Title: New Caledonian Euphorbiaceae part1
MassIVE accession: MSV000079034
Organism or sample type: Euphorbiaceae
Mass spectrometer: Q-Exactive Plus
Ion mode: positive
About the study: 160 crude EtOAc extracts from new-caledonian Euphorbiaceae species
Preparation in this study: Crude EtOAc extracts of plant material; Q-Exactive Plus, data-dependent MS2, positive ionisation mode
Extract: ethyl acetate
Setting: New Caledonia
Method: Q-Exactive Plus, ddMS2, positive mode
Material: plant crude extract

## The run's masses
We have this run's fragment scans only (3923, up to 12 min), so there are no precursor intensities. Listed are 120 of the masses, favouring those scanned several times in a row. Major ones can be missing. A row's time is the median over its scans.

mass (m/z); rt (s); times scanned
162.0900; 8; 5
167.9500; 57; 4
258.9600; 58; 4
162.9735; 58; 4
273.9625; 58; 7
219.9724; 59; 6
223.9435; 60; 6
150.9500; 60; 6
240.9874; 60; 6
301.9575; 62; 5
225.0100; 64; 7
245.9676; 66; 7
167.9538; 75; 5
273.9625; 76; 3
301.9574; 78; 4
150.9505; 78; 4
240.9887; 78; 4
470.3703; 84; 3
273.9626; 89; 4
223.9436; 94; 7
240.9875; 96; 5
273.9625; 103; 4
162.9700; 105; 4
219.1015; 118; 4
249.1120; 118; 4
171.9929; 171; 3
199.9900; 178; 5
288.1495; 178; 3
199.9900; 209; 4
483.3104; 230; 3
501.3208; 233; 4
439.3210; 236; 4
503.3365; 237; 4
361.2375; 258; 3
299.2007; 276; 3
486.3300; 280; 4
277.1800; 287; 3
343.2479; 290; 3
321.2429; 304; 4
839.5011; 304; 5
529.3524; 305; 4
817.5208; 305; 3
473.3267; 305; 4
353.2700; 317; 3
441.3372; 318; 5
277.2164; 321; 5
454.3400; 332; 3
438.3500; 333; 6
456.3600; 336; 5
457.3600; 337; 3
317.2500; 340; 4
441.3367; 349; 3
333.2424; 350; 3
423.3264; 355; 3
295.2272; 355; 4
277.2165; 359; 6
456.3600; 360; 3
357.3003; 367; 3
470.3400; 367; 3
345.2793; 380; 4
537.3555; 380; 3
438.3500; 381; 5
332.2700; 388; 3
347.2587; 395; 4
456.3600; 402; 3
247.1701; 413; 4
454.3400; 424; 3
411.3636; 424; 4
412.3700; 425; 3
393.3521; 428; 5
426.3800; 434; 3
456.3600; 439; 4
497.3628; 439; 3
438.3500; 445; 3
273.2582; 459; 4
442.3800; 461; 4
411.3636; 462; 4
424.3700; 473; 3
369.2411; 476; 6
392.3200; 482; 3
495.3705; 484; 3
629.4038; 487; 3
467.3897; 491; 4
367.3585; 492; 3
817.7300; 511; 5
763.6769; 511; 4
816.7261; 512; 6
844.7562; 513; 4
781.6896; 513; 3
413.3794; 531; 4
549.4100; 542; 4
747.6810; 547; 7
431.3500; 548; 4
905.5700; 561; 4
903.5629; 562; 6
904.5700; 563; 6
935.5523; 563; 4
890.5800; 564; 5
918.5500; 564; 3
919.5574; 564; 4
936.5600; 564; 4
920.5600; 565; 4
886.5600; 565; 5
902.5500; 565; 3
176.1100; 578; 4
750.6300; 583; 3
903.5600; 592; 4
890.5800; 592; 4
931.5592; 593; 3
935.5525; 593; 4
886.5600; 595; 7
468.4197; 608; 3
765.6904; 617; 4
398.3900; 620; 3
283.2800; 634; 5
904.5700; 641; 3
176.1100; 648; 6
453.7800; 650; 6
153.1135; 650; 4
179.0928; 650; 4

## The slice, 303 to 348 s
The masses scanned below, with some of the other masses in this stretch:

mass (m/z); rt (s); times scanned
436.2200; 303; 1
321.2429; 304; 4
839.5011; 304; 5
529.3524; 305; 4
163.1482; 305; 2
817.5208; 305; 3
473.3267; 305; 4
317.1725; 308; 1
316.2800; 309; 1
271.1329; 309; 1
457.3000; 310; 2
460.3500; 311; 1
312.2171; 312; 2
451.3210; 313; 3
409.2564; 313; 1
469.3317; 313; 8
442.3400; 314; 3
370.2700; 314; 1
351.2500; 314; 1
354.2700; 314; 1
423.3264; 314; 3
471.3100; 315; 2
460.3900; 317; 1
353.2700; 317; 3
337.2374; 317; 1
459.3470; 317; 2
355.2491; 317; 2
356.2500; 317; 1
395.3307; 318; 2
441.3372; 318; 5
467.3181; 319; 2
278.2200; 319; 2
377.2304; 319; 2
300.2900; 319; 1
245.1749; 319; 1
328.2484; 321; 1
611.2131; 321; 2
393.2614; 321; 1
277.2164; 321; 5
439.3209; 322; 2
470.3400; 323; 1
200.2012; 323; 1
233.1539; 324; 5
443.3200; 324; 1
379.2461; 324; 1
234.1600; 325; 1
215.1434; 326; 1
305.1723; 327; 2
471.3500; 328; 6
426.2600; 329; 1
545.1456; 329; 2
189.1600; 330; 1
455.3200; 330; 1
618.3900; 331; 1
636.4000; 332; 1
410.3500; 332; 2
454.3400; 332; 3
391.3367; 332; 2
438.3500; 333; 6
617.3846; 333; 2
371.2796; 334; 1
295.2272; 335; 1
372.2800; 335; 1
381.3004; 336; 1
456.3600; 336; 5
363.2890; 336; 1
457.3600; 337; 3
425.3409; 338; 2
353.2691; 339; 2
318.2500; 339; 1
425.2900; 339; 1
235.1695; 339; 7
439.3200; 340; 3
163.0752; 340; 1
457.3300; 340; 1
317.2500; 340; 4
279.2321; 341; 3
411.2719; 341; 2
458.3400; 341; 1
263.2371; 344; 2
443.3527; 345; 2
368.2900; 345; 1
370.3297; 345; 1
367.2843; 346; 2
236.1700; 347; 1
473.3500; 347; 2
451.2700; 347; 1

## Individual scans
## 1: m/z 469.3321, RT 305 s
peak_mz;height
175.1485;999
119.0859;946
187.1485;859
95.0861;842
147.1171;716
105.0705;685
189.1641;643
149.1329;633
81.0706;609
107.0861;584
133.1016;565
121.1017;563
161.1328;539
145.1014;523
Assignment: [M+H]+ of C30H44O4; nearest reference CC1(C(=O)O)CCC2(C)CCC3(C)C(=C2C1)CC(=O)C1C2(C)CCC(=O)C(C)(C)C2CCC13C, or a close isomer.
Peak formulas, by exact mass:
  189.1641 = C14H21+
  187.1485 = C14H19+
  175.1485 = C13H19+
  119.0859 = C9H11+
  107.0861 = C8H11+
  105.0705 = C8H9+
  95.0861 = C7H11+
  81.0706 = C6H9+

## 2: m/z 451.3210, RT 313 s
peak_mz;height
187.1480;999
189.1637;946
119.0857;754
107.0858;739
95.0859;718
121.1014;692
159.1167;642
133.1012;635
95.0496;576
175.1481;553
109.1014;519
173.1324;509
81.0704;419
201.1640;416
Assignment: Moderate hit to Dysolenticin B, CC(C)=CC1C=C(C2CCC3(C)C4=CCC5C(C)(C)C(=O)CCC5(C)C4CCC23C)C(=O)O1; C30H42O3 as [M+H]+. The formula is firmer than the structure. Compound class: Prenol lipids.
Peak formulas, by exact mass:
  201.1640 = C15H21+
  189.1637 = C14H21+
  187.1480 = C14H19+
  175.1481 = C13H19+
  173.1324 = C13H17+
  119.0857 = C9H11+
  107.0858 = C8H11+

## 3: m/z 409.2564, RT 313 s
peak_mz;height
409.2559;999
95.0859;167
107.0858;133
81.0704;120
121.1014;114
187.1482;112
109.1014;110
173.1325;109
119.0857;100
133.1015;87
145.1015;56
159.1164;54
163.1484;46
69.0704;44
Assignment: Low-mass fragments fit 173.1325 C13H17+, 163.1484 C12H19+, 119.0857 C9H11+, 109.1014 C8H13+, 107.0858 C8H11+, 95.0859 C7H11+, 81.0704 C6H9+, 69.0704 C5H9+. No formula scored well. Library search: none.

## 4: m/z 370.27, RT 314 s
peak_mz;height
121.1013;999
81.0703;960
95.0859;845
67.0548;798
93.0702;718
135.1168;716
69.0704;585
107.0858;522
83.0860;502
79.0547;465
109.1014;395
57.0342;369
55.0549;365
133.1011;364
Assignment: Low-mass fragments fit 109.1014 C8H13+, 107.0858 C8H11+, 95.0859 C7H11+, 93.0702 C7H9+, 83.0860 C6H11+, 81.0703 C6H9+, 79.0547 C6H7+, 69.0704 C5H9+, 67.0548 C5H7+, 57.0342 C3H5O+, 55.0549 C4H7+. No formula scored well. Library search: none.

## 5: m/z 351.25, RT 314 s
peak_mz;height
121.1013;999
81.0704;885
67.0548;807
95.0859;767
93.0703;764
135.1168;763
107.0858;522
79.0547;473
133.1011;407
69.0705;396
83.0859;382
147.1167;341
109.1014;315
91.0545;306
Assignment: Low-mass fragments fit 109.1014 C8H13+, 107.0858 C8H11+, 95.0859 C7H11+, 93.0703 C7H9+, 91.0545 C7H7+, 83.0859 C6H11+, 81.0704 C6H9+, 79.0547 C6H7+, 69.0705 C5H9+, 67.0548 C5H7+. Possible markers: 91.0545 (benzyl or tropylium). No formula scored well. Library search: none.

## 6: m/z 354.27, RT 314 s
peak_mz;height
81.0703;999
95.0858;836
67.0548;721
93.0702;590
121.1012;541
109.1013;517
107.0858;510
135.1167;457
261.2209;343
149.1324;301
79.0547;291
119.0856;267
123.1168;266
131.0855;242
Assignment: Low-mass fragments fit 131.0855 C10H11+, 119.0856 C9H11+, 109.1013 C8H13+, 107.0858 C8H11+, 95.0858 C7H11+, 93.0702 C7H9+, 81.0703 C6H9+, 79.0547 C6H7+, 67.0548 C5H7+. No formula scored well. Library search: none.

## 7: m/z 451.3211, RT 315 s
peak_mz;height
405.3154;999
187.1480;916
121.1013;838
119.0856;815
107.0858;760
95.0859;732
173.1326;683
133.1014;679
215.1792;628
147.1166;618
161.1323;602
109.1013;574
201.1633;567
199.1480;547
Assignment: Formula C30H42O3, ion [M+H]+. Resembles Dysolenticin B (CC12CCC3C(=CCC4C(C)(C)C(=O)CCC34C)C1(C)CCC2C1=CC(C=C(C)C)OC1=O) but not peak for peak; possibly an isomer. Class: Lipids and lipid-like molecules > Prenol lipids.
Peak formulas, by exact mass:
  405.3154 = C29H41O+ loss of CH2O2
  215.1792 = C16H23+
  201.1633 = C15H21+
  199.1480 = C15H19+
  187.1480 = C14H19+
  173.1326 = C13H17+
  119.0856 = C9H11+
  107.0858 = C8H11+

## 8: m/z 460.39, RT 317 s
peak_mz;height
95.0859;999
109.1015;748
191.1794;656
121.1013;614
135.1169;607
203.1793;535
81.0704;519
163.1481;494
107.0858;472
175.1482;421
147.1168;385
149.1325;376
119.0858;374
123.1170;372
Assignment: Low-mass fragments fit 163.1481 C12H19+, 119.0858 C9H11+, 109.1015 C8H13+, 107.0858 C8H11+, 95.0859 C7H11+, 81.0704 C6H9+. No formula scored well. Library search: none.

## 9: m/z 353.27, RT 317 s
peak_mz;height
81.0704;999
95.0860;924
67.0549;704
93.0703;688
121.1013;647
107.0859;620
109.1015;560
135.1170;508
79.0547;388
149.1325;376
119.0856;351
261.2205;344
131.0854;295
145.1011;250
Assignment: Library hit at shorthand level: MG 18:3 | C21H36O4 | [M+H]+. Belongs to monoacylglycerol.
Peak formulas, by exact mass:
  261.2205 = C18H29O+ loss of C3H8O3
  131.0854 = C10H11+
  119.0856 = C9H11+
  109.1015 = C8H13+
  107.0859 = C8H11+
  95.0860 = C7H11+
  93.0703 = C7H9+
  81.0704 = C6H9+
  79.0547 = C6H7+
  67.0549 = C5H7+

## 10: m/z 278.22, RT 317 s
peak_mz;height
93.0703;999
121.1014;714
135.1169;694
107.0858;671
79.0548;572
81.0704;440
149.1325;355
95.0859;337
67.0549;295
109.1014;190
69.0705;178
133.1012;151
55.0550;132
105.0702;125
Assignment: The ion is C18H29O2+. Estimated probability 0.94. Class: Fatty Acyls. The selected precursor is its M+1 isotope peak.

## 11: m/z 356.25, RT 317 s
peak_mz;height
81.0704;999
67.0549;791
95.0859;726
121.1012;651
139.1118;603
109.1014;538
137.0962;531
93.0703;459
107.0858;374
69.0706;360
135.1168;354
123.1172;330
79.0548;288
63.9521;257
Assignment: Low-mass fragments fit 109.1014 C8H13+, 107.0858 C8H11+, 95.0859 C7H11+, 93.0703 C7H9+, 81.0704 C6H9+, 79.0548 C6H7+, 69.0706 C5H9+, 67.0549 C5H7+. No formula scored well. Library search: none.

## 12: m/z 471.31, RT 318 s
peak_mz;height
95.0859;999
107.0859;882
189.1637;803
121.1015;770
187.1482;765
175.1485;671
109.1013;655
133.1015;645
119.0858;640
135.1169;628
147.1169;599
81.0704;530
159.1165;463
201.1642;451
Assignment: Low-mass fragments fit 119.0858 C9H11+, 109.1013 C8H13+, 107.0859 C8H11+, 95.0859 C7H11+, 81.0704 C6H9+. No formula scored well. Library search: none.

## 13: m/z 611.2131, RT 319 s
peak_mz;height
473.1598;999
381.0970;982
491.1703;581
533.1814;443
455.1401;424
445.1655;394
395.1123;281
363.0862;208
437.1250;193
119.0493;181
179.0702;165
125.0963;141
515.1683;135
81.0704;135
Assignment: Low-mass fragments fit 125.0963 C8H13O+, 81.0704 C6H9+. No formula scored well. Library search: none.

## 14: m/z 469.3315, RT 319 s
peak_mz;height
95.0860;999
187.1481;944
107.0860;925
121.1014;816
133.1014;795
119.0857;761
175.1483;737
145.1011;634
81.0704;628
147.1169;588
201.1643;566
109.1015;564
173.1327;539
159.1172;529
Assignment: C30H44O4, [M+H]+: OC(=O)C1(C)CCC2(C)CCC3(C)C(=C2C1)CC(=O)C1C2(C)CCC(=O)C(C)(C)C2CCC13C or an isomer (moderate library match).
Peak formulas, by exact mass:
  187.1481 = C14H19+
  175.1483 = C13H19+
  173.1327 = C13H17+
  119.0857 = C9H11+
  109.1015 = C8H13+
  107.0860 = C8H11+
  95.0860 = C7H11+
  81.0704 = C6H9+

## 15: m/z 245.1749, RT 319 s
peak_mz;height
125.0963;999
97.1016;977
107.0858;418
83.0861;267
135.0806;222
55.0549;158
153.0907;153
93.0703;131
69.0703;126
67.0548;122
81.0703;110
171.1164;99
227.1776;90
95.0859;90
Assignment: Formula C13H24O4, ion [M+H]+. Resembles Diethyl azelate (CCOC(=O)CCCCCCCC(=O)OCC) but not peak for peak; possibly an isomer. Compound class: Fatty Acyls.
Peak formulas, by exact mass:
  125.0963 = C8H13O+ loss of C5H12O3
  107.0858 = C8H11+
  97.1016 = C7H13+ loss of C6H12O4
  95.0859 = C7H11+ loss of C6H14O4
  93.0703 = C7H9+
  83.0861 = C6H11+ loss of C7H14O4
  81.0703 = C6H9+ loss of C7H16O4

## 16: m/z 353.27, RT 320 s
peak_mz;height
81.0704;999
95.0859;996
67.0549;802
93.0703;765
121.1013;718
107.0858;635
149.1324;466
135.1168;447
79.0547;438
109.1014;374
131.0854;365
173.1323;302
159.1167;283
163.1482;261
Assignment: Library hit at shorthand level: MG 18:3 | C21H36O4 | [M+H]+. (monoacylglycerol).
Peak formulas, by exact mass:
  173.1323 = C13H17+
  163.1482 = C12H19+ loss of C9H18O4
  131.0854 = C10H11+
  109.1014 = C8H13+
  107.0858 = C8H11+
  95.0859 = C7H11+
  93.0703 = C7H9+
  81.0704 = C6H9+
  79.0547 = C6H7+
  67.0549 = C5H7+

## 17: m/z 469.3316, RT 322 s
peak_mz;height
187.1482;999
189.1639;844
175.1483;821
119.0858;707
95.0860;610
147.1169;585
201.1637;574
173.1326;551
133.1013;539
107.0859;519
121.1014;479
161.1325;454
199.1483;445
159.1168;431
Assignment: [M+H]+ of C30H44O4; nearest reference CC12CCC(=O)C(C)(C)C1CCC1(C)C2C(=O)CC2=C3CC(C)(C(=O)O)CCC3(C)CCC21C, or a close isomer.
Peak formulas, by exact mass:
  199.1483 = C15H19+
  189.1639 = C14H21+
  187.1482 = C14H19+
  175.1483 = C13H19+
  173.1326 = C13H17+
  119.0858 = C9H11+
  107.0859 = C8H11+
  95.0860 = C7H11+

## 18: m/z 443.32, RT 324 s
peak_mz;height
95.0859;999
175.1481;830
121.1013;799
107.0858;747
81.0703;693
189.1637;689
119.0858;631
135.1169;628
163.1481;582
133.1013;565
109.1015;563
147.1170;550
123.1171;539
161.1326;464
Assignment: Low-mass fragments fit 163.1481 C12H19+, 119.0858 C9H11+, 109.1015 C8H13+, 107.0858 C8H11+, 95.0859 C7H11+, 81.0703 C6H9+. No formula scored well. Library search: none.

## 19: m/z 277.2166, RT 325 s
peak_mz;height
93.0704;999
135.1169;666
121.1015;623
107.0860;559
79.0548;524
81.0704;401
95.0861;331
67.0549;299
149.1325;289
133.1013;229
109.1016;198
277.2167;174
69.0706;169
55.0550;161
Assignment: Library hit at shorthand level: FA 18:3;O | C18H30O3 | [M+H-H2O]+. Compound class: fatty acid.
Peak formulas, by exact mass:
  277.2167 = C18H29O2+ (precursor)
  109.1016 = C8H13+ loss of C10H16O2
  107.0860 = C8H11+ loss of C10H18O2
  95.0861 = C7H11+ loss of C11H18O2
  93.0704 = C7H9+ loss of C11H20O2
  81.0704 = C6H9+ loss of C12H20O2
  79.0548 = C6H7+ loss of C12H22O2
  69.0706 = C5H9+
  67.0549 = C5H7+
  55.0550 = C4H7+

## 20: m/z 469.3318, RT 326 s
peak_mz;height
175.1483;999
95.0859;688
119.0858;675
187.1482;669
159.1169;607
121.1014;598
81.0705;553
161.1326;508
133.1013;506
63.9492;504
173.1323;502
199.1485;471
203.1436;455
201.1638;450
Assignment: Level 3: C30H44O4 | [M+H]+ | CC1(C(=O)O)CCC2(C)CCC3(C)C(=C2C1)CC(=O)C1C2(C)CCC(=O)C(C)(C)C2CCC13C or isomer.
Peak formulas, by exact mass:
  199.1485 = C15H19+
  187.1482 = C14H19+
  175.1483 = C13H19+
  173.1323 = C13H17+
  119.0858 = C9H11+
  95.0859 = C7H11+
  81.0705 = C6H9+

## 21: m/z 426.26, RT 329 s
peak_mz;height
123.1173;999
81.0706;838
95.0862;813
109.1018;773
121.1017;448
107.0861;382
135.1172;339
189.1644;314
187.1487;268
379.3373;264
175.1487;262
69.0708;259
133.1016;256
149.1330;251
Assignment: Low-mass fragments fit 109.1018 C8H13+, 107.0861 C8H11+, 95.0862 C7H11+, 81.0706 C6H9+, 69.0708 C5H9+. No formula scored well. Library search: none.

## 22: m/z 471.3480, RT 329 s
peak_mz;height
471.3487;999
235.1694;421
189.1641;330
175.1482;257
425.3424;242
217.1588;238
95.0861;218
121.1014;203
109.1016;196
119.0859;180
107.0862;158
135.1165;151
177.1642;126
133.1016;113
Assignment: Formula C30H46O4, ion [M+H]+. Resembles enoxolone (OC1CCC2(C)C(CCC3(C)C2C(=O)C=C2C4CC(C)(C(=O)O)CCC4(C)CCC23C)C1(C)C) but not peak for peak; possibly an isomer. Could also be CC1(C(=O)O)CCC2(C)CCC3(C)C(=C2C1)CC(=O)C1C2(C)CCC(O)C(C)(C)C2CCC13C. Class: Lipids and lipid-like molecules > Prenol lipids.
Peak formulas, by exact mass:
  471.3487 = C30H47O4+ (precursor)
  425.3424 = C29H45O2+ loss of CH2O2
  235.1694 = C15H23O2+
  217.1588 = C15H21O+
  189.1641 = C14H21+
  177.1642 = C13H21+
  175.1482 = C13H19+
  119.0859 = C9H11+
  109.1016 = C8H13+
  107.0862 = C8H11+
  95.0861 = C7H11+

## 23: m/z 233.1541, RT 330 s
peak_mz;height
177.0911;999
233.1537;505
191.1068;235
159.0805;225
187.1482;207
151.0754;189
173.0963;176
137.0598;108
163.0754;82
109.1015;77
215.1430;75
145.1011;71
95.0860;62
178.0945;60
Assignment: Tentative: 8a-methyl-3,5-dimethylidene-dodecahydronaphtho[2,3-b]furan-2-one (C15H20O2, [M+H]+), C=C1C(=O)OC2CC3(C)CCCC(=C)C3CC12, or a close isomer. Could also be Atractylenolide II (C=C1CCCC2(C)CC3OC(=O)C(C)=C3CC12). Compound class: Prenol lipids.
Peak formulas, by exact mass:
  233.1537 = C15H21O2+ (precursor)
  215.1430 = C15H19O+ loss of H2O
  191.1068 = C12H15O2+ loss of C3H6
  187.1482 = C14H19+ loss of CH2O2
  177.0911 = C11H13O2+ loss of C4H8
  173.0963 = C12H13O+ loss of C3H8O
  163.0754 = C10H11O2+ loss of C5H10
  159.0805 = C11H11O+ loss of C4H10O
  151.0754 = C9H11O2+ loss of C6H10
  137.0598 = C8H9O2+ loss of C7H12
  109.1015 = C8H13+ loss of C7H8O2
  95.0860 = C7H11+ loss of C8H10O2

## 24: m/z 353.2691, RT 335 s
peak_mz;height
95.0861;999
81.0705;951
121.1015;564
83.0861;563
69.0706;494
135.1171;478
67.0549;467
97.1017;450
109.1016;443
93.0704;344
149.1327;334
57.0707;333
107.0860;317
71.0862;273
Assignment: Tentative: MG 18:3 (C21H36O4, [M+H]+). Class: monoacylglycerol.
Peak formulas, by exact mass:
  109.1016 = C8H13+
  107.0860 = C8H11+
  97.1017 = C7H13+
  95.0861 = C7H11+
  93.0704 = C7H9+
  83.0861 = C6H11+
  81.0705 = C6H9+
  69.0706 = C5H9+
  67.0549 = C5H7+
  57.0707 = C4H9+

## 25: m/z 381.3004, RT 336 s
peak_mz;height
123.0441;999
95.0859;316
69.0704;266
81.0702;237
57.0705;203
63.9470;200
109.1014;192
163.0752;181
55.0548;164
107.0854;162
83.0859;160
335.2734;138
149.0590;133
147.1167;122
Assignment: Low-mass fragments fit 109.1014 C8H13+, 107.0854 C8H11+, 95.0859 C7H11+, 83.0859 C6H11+, 81.0702 C6H9+, 69.0704 C5H9+, 57.0705 C4H9+, 55.0548 C4H7+. No formula scored well. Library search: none.

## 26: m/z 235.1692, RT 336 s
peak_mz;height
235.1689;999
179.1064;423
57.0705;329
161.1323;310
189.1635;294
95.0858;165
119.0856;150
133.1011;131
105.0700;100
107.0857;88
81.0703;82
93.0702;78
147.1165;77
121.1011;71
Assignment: Tentative: 2-[(2R,8S,8aR)-8,8a-dimethyl-2,3,5,6,7,8-hexahydro-1H-naphthalen-2-yl]prop-2-enoic acid (C15H22O2, [M+H]+), C=C(C(=O)O)C1CC=C2CCCC(C)C2(C)C1, or a close isomer. Ambiguous: Valerenic acid (CC(=CC1CCC(C)C2CCC(C)=C12)C(=O)O) fits too. Compound class: Lipids and lipid-like molecules / Prenol lipids.
Peak formulas, by exact mass:
  235.1689 = C15H23O2+ (precursor)
  189.1635 = C14H21+ loss of CH2O2
  179.1064 = C11H15O2+ loss of C4H8
  119.0856 = C9H11+ loss of C6H12O2
  107.0857 = C8H11+ loss of C7H12O2
  105.0700 = C8H9+ loss of C7H14O2
  95.0858 = C7H11+ loss of C8H12O2
  93.0702 = C7H9+ loss of C8H14O2
  81.0703 = C6H9+ loss of C9H14O2

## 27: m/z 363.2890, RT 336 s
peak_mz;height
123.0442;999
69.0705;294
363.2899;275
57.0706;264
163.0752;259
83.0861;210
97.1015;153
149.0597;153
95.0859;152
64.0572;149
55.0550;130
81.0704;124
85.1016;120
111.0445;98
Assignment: Low-mass fragments fit 123.0442 C7H7O2+, 111.0445 C6H7O2+, 97.1015 C7H13+, 95.0859 C7H11+, 85.1016 C6H13+, 83.0861 C6H11+, 81.0704 C6H9+, 69.0705 C5H9+, 57.0706 C4H9+, 55.0550 C4H7+. No formula scored well. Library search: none.

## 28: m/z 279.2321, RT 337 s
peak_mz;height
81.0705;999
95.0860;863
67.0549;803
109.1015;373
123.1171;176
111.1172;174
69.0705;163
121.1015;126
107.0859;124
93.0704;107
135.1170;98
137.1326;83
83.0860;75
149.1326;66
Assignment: [M+H-H2O]+ of FA 18:2;O, C18H32O3; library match, given at the level the spectrum supports. Compound class: fatty acid.
Peak formulas, by exact mass:
  137.1326 = C10H17+ loss of C8H14O2
  109.1015 = C8H13+ loss of C10H18O2
  107.0859 = C8H11+ loss of C10H20O2
  95.0860 = C7H11+ loss of C11H20O2
  93.0704 = C7H9+ loss of C11H22O2
  83.0860 = C6H11+ loss of C12H20O2
  81.0705 = C6H9+ loss of C12H22O2
  69.0705 = C5H9+
  67.0549 = C5H7+

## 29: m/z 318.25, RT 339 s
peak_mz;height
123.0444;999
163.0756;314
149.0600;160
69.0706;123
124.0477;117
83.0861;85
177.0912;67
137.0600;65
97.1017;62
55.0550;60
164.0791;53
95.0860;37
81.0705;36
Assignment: Ion formula probably C21H33O2+. The selected precursor is its M+1 isotope peak. Estimated probability 0.62.

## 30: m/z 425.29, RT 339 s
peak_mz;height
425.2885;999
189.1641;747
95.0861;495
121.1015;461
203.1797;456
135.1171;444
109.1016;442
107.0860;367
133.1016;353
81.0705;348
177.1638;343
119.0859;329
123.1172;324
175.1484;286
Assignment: Low-mass fragments fit 119.0859 C9H11+, 109.1016 C8H13+, 107.0860 C8H11+, 95.0861 C7H11+, 81.0705 C6H9+. No formula scored well. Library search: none.

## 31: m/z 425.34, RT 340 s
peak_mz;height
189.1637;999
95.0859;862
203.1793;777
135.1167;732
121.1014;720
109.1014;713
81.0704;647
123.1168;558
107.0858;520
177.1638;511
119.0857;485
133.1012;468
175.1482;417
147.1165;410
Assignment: Low-mass fragments fit 119.0857 C9H11+, 109.1014 C8H13+, 107.0858 C8H11+, 95.0859 C7H11+, 81.0704 C6H9+. No formula scored well. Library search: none.

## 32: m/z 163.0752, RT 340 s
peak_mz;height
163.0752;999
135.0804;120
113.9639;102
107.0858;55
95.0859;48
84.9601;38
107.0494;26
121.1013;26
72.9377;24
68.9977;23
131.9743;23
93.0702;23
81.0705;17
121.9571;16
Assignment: Low-mass fragments fit 107.0858 C8H11+, 107.0494 C7H7O+, 95.0859 C7H11+, 93.0702 C7H9+, 81.0705 C6H9+. No formula scored well. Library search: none.

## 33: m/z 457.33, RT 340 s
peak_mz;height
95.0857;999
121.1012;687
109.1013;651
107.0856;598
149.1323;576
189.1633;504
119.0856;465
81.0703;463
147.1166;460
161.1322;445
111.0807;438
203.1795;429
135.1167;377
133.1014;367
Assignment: Low-mass fragments fit 119.0856 C9H11+, 111.0807 C7H11O+, 109.1013 C8H13+, 107.0856 C8H11+, 95.0857 C7H11+, 81.0703 C6H9+. No formula scored well. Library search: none.

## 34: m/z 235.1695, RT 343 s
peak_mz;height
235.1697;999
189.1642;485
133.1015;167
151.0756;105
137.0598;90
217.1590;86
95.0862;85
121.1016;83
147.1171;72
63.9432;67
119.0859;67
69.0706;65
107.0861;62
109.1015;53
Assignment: C15H22O2, [M+H]+: 2-[(2R,8S,8aR)-8,8a-dimethyl-2,3,5,6,7,8-hexahydro-1H-naphthalen-2-yl]prop-2-enoic acid or an isomer (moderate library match). C=C(C(=O)O)C1CC=C2CCCC(C)C2(C)C1 The isomer Valerenic acid (CC(=CC1CCC(C)C2CCC(C)=C12)C(=O)O) fits about as well. Compound class: Lipids and lipid-like molecules > Prenol lipids.
Peak formulas, by exact mass:
  235.1697 = C15H23O2+ (precursor)
  217.1590 = C15H21O+ loss of H2O
  189.1642 = C14H21+ loss of CH2O2
  119.0859 = C9H11+ loss of C6H12O2
  109.1015 = C8H13+ loss of C7H10O2
  107.0861 = C8H11+ loss of C7H12O2
  95.0862 = C7H11+ loss of C8H12O2

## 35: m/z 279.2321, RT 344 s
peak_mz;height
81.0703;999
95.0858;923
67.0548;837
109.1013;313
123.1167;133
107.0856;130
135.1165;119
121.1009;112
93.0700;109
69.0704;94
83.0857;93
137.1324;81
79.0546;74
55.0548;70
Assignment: C18H30O2, seen as [M+H]+: FA 18:3. Belongs to fatty acid.
Peak formulas, by exact mass:
  137.1324 = C10H17+ loss of C8H14O2
  109.1013 = C8H13+ loss of C10H18O2
  107.0856 = C8H11+ loss of C10H20O2
  95.0858 = C7H11+ loss of C11H20O2
  93.0700 = C7H9+ loss of C11H22O2
  83.0857 = C6H11+ loss of C12H20O2
  81.0703 = C6H9+ loss of C12H22O2
  79.0546 = C6H7+
  69.0704 = C5H9+
  67.0548 = C5H7+
  55.0548 = C4H7+

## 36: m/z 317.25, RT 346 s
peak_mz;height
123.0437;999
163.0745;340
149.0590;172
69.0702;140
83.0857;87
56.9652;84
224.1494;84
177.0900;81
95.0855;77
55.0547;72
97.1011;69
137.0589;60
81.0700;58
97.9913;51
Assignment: Low-mass fragments fit 97.1011 C7H13+, 95.0855 C7H11+, 83.0857 C6H11+, 81.0700 C6H9+, 69.0702 C5H9+, 55.0547 C4H7+. No formula scored well. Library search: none.

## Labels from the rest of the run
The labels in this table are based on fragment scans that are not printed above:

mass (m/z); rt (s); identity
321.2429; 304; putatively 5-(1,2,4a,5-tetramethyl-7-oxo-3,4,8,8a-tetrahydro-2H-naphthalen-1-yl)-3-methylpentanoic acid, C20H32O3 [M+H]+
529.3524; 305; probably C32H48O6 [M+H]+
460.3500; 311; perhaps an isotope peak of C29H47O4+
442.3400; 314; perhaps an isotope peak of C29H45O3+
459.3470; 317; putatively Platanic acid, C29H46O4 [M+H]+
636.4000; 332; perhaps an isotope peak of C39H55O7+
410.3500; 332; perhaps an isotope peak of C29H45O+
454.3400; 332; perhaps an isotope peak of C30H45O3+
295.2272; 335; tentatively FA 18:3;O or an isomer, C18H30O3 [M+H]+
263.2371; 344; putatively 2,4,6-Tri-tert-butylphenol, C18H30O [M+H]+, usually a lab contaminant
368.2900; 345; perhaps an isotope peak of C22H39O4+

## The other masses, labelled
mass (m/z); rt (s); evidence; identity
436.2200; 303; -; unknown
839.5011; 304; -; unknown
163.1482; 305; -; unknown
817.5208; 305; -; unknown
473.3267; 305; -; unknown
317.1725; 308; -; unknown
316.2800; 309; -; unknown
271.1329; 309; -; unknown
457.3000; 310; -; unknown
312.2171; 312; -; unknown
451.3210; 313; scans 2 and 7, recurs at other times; tentatively Dysolenticin B or an isomer, C30H42O3 [M+H]+ (perhaps background, or a peak's tail)
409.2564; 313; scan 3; unknown
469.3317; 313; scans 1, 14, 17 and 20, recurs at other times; tentatively CC1(C(=O)O)CCC2(C)CCC3(C)C(=C2C1)CC(=O)C1C2(C)CCC(=O)C(C)(C)C2CCC13C or an isomer, C30H44O4 [M+H]+ (perhaps background, or a peak's tail)
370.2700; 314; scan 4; unknown
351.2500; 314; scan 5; unknown
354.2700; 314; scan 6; unknown
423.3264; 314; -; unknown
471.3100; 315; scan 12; unknown
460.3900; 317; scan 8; unknown
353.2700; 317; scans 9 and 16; putatively MG 18:3, C21H36O4 [M+H]+
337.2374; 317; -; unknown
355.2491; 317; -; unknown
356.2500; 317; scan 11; unknown
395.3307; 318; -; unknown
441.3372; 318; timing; probably [M+H-H2O]+ of the molecule that gives 459.3470 (putatively Platanic acid)
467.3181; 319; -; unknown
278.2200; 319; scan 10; perhaps an isotope peak of C18H29O2+
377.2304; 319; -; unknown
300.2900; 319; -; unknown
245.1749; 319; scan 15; tentatively Diethyl azelate or an isomer, C13H24O4 [M+H]+, usually a lab contaminant
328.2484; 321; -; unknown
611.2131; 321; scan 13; unknown
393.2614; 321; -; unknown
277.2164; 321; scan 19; putatively FA 18:3;O, C18H30O3 [M+H-H2O]+
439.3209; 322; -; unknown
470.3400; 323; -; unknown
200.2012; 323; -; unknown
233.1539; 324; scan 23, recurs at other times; tentatively 8a-methyl-3,5-dimethylidene-dodecahydronaphtho[2,3-b]furan-2-one or an isomer, C15H20O2 [M+H]+ (perhaps background, or a peak's tail)
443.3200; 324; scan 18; unknown
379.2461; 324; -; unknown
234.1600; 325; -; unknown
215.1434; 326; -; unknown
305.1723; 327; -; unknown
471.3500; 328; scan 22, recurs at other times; tentatively enoxolone or an isomer, C30H46O4 [M+H]+ (perhaps background, or a peak's tail)
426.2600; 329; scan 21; unknown
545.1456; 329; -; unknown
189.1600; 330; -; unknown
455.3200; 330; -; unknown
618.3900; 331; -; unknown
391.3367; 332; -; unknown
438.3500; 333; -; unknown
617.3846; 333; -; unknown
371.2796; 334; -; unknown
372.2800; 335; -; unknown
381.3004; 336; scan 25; unknown
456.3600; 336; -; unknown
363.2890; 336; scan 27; unknown
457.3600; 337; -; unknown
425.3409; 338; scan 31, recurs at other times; unknown (perhaps background, or a peak's tail)
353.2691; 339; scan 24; tentatively MG 18:3 or an isomer, C21H36O4 [M+H]+
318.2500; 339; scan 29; perhaps an isotope peak of C21H33O2+
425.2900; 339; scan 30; unknown
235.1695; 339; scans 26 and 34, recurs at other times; tentatively 2-[(2R,8S,8aR)-8,8a-dimethyl-2,3,5,6,7,8-hexahydro-1H-naphthalen-2-yl]prop-2-enoic acid or an isomer, C15H22O2 [M+H]+ (perhaps background, or a peak's tail)
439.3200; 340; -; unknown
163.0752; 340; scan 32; unknown
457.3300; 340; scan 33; unknown
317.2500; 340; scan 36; unknown
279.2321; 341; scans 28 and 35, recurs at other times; putatively FA 18:2;O, C18H32O3 [M+H-H2O]+ (perhaps background, or a peak's tail)
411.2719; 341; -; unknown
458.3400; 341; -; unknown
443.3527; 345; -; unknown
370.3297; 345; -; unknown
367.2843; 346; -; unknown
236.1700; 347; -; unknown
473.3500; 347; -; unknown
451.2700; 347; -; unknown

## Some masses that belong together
- At 317 s, 2 masses probably come from one molecule, putatively Platanic acid (C29H46O4): 459.3470 [M+H]+ and 441.3372 [M+H-H2O]+.